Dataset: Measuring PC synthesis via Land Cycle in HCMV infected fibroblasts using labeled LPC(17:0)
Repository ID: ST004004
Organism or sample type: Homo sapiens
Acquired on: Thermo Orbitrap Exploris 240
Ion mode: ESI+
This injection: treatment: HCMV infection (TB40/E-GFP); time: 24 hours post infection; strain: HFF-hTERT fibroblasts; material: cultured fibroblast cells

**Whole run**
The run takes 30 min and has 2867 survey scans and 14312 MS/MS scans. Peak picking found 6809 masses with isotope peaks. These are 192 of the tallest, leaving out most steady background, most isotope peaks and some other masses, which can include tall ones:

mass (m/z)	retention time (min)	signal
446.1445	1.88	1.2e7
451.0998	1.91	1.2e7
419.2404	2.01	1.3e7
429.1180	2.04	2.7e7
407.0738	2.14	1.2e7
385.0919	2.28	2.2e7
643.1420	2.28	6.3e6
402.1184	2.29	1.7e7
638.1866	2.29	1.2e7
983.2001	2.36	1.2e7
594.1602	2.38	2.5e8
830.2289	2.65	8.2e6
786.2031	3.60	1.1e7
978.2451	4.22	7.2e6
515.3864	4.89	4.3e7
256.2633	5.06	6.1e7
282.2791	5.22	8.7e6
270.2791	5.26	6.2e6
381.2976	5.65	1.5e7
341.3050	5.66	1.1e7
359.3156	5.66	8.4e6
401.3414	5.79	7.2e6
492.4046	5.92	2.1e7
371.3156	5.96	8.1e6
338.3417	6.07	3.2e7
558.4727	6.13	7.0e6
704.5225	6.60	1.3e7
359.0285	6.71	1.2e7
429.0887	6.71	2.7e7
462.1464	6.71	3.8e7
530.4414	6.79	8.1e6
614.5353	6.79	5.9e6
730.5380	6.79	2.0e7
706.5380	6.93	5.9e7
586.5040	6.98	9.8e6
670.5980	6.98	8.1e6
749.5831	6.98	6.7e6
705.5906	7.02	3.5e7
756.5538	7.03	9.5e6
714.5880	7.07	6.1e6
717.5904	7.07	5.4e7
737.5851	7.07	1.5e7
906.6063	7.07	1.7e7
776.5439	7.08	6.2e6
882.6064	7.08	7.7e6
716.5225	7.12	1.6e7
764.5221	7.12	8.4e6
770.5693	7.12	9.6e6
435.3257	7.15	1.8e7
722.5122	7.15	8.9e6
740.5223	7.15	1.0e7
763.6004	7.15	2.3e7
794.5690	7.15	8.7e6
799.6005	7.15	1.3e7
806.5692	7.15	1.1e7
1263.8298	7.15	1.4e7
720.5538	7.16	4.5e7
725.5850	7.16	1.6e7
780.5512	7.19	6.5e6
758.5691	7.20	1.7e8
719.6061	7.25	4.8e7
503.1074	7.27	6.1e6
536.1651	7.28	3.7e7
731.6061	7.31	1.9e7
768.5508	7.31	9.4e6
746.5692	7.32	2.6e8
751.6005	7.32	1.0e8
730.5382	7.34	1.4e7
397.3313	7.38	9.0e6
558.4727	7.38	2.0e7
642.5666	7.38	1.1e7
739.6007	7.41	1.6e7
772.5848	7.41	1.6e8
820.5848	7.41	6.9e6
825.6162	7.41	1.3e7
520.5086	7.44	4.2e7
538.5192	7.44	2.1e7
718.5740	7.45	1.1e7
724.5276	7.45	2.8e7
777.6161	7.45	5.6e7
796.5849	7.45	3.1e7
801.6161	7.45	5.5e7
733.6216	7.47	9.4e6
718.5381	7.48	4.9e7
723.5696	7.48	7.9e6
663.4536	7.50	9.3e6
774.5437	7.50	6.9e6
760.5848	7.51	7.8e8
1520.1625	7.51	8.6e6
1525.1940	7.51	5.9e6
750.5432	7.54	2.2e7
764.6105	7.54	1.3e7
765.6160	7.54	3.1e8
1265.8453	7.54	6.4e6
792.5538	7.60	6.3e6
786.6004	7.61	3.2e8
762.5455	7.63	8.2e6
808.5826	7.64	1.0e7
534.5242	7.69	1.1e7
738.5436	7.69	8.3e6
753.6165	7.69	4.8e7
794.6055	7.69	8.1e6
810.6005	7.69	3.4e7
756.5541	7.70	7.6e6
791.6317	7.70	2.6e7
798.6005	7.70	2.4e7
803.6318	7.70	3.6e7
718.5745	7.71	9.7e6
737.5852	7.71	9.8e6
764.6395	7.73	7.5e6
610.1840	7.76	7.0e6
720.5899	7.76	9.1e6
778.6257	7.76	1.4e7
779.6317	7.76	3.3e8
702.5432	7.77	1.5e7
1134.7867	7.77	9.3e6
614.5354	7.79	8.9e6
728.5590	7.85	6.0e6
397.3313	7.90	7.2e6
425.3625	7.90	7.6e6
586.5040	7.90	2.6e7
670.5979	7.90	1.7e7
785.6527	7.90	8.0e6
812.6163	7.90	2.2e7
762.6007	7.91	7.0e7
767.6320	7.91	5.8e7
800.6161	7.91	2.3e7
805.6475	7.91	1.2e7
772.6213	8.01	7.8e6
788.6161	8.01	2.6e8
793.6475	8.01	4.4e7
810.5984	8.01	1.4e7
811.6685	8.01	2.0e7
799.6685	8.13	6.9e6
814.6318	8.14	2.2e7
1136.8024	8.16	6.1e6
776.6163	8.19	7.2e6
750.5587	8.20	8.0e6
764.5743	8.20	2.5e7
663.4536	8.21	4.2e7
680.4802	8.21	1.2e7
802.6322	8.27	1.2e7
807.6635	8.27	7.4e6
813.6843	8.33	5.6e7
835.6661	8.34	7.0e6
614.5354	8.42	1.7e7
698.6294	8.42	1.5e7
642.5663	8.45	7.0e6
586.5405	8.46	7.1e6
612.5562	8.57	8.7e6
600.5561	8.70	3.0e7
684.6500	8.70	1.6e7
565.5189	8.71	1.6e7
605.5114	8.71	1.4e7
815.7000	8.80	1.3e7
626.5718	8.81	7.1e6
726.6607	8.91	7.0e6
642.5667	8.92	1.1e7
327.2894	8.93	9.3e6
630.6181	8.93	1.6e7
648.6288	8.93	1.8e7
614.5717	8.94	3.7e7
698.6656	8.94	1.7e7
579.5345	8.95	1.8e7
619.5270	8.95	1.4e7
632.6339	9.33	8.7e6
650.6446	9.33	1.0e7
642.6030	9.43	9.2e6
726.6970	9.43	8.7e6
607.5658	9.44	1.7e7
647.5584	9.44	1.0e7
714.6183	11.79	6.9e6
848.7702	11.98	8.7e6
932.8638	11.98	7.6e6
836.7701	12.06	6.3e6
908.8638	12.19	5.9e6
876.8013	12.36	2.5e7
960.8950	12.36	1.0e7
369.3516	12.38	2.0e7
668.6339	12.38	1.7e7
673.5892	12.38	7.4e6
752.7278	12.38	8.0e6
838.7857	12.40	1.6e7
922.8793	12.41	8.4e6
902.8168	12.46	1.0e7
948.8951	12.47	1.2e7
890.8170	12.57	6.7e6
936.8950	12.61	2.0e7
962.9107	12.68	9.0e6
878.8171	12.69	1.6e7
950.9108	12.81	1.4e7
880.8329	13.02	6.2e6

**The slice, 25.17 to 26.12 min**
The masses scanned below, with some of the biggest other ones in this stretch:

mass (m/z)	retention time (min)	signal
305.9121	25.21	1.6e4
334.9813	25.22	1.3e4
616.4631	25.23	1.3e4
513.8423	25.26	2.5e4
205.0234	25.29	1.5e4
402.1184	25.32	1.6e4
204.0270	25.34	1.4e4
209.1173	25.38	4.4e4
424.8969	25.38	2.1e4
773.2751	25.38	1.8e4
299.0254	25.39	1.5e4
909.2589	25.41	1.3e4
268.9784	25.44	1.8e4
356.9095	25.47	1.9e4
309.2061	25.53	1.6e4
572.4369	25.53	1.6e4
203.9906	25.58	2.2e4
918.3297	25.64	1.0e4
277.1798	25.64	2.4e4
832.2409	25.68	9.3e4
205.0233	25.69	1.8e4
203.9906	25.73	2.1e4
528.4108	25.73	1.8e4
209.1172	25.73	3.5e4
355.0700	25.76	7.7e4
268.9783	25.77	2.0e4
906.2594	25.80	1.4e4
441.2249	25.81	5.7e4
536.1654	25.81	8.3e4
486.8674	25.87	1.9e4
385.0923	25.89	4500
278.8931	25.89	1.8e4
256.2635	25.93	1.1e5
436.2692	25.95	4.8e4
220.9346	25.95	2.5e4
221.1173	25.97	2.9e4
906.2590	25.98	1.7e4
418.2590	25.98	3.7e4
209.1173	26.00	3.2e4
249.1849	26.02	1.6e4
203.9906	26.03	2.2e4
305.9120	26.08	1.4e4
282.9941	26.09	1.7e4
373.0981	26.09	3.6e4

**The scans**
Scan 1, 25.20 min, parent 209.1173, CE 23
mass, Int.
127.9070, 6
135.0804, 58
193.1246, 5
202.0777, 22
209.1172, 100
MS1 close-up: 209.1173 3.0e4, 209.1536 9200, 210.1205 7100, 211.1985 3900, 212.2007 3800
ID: Ion formula C12H17O3+; adduct and structure open.

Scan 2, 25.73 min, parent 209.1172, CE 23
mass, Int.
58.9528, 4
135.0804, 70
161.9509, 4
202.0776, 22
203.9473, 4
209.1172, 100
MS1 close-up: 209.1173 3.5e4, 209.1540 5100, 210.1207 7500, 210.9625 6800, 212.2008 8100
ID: Ion formula C12H17O3+; adduct and structure open.

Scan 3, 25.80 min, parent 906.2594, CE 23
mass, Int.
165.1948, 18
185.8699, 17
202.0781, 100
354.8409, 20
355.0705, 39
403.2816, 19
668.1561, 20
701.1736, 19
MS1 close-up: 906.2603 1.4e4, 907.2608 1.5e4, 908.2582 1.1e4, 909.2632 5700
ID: Reads as siloxane background ion. This scan alone may not settle the call.

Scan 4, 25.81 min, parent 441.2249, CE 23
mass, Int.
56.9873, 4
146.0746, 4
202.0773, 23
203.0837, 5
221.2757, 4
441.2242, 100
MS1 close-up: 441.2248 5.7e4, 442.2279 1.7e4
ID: Tentative composition C24H34NaO6+.
Structure candidates for C24H34O6 [M+Na]+, most likely first: COCC(Cc1ccc(OC)c(OC)c1)C(COC)Cc1ccc(OC)c(OC)c1, p=37% | not listed, p=63%

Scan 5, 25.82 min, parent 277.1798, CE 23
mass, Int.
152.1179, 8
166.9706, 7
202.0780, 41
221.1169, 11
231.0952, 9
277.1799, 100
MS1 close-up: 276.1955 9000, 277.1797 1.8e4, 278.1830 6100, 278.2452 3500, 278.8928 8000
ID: Losses from the precursor: C4H8 to 221.1169. Tentative composition C17H25O3+. This scan alone may not settle the call.

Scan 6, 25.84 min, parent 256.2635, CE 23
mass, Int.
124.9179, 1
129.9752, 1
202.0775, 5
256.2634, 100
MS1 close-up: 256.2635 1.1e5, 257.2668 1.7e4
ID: Tentative composition C16H34NO+. Another ion of the same compound would help confirm this.

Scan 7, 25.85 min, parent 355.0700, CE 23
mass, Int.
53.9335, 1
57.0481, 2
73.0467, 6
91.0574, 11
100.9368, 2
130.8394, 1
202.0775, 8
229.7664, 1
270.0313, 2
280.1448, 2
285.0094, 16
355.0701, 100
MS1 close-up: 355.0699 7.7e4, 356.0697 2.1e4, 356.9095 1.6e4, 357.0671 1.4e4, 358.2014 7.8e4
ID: Reads as siloxane background ion.

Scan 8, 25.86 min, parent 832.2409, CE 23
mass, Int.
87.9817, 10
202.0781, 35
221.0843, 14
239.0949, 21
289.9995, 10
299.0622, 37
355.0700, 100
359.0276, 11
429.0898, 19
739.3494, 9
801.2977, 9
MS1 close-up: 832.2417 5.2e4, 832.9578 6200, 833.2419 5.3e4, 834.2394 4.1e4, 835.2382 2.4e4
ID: Reads as siloxane background ion.

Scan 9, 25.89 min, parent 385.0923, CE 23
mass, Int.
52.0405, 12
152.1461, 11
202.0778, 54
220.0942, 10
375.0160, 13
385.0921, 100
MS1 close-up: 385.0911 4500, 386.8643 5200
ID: Tentative formulas, best first: C18H17ClF3N2O2+, score 0.25; C17H17F3N2O3P+, score 0.10.

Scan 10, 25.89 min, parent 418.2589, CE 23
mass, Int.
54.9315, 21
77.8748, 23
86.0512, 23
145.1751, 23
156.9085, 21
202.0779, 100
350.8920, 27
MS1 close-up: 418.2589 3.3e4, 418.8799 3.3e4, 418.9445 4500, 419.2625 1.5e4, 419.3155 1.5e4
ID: Tentative composition C24H36NO5+. Another ion of the same compound would help confirm this. Some main peaks are unassigned, so the spectrum may be mixed. The spectrum may be mixed.

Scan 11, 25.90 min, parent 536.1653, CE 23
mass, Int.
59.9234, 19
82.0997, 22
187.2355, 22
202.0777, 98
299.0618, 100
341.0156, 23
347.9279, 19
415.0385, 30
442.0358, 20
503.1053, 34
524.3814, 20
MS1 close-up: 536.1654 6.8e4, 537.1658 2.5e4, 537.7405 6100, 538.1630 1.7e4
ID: Reads as siloxane background ion.

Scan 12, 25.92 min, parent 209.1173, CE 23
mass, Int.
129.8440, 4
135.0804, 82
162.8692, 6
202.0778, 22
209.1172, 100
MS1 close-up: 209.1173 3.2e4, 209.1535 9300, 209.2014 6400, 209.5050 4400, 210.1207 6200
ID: Ion formula C12H17O3+; adduct and structure open.

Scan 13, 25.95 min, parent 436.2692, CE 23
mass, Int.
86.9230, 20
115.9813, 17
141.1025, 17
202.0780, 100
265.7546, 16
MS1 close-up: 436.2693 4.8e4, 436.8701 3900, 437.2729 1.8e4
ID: Tentative composition C24H38NO6+.

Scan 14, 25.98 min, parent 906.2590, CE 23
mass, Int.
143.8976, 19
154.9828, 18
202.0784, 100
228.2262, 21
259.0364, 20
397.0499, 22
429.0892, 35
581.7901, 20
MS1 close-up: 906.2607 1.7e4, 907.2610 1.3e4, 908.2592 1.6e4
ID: Reads as siloxane background ion. This scan alone may not settle the call.

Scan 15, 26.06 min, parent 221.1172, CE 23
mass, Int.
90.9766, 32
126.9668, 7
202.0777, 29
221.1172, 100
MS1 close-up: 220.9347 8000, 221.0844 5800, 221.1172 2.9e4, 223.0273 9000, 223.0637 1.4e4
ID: Tentative composition C13H17O3+.

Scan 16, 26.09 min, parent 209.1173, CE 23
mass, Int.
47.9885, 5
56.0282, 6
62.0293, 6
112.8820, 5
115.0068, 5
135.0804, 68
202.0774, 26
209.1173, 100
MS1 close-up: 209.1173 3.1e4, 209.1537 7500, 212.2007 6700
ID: Tentative composition C12H17O3+.

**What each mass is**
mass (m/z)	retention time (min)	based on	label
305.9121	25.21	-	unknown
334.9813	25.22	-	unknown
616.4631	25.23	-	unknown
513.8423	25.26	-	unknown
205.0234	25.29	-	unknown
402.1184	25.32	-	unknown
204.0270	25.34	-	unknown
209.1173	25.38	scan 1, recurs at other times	C12H17O3+ (perhaps background, or a peak's tail)
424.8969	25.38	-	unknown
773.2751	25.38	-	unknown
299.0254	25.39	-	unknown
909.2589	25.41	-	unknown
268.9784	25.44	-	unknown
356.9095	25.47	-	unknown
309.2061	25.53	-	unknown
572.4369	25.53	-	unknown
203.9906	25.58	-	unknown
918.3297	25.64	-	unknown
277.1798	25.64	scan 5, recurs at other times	tentatively C17H25O3+ (perhaps background, or a peak's tail)
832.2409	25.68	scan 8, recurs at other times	probably a siloxane background ion (perhaps background, or a peak's tail)
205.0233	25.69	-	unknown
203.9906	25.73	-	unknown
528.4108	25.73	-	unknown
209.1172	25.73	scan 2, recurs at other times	C12H17O3+ (perhaps background, or a peak's tail)
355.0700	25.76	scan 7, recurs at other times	probably a siloxane background ion (perhaps background, or a peak's tail)
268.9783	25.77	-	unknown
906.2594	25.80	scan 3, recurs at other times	probably a siloxane background ion (perhaps background, or a peak's tail)
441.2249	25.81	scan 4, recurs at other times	tentatively C24H34NaO6+ (perhaps background, or a peak's tail)
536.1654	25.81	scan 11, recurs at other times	probably a siloxane background ion (perhaps background, or a peak's tail)
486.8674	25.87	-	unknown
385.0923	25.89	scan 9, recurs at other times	unknown (perhaps background, or a peak's tail)
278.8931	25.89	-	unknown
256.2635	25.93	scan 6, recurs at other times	tentatively C16H34NO+ (perhaps background, or a peak's tail)
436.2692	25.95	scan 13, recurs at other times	tentatively C24H38NO6+ (perhaps background, or a peak's tail)
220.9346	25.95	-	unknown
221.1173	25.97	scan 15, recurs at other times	tentatively C13H17O3+ (perhaps background, or a peak's tail)
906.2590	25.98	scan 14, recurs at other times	probably a siloxane background ion (perhaps background, or a peak's tail)
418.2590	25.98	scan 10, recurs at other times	tentatively C24H36NO5+ (the spectrum may be mixed) (perhaps background, or a peak's tail)
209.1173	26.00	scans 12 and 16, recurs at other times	C12H17O3+ (perhaps background, or a peak's tail)
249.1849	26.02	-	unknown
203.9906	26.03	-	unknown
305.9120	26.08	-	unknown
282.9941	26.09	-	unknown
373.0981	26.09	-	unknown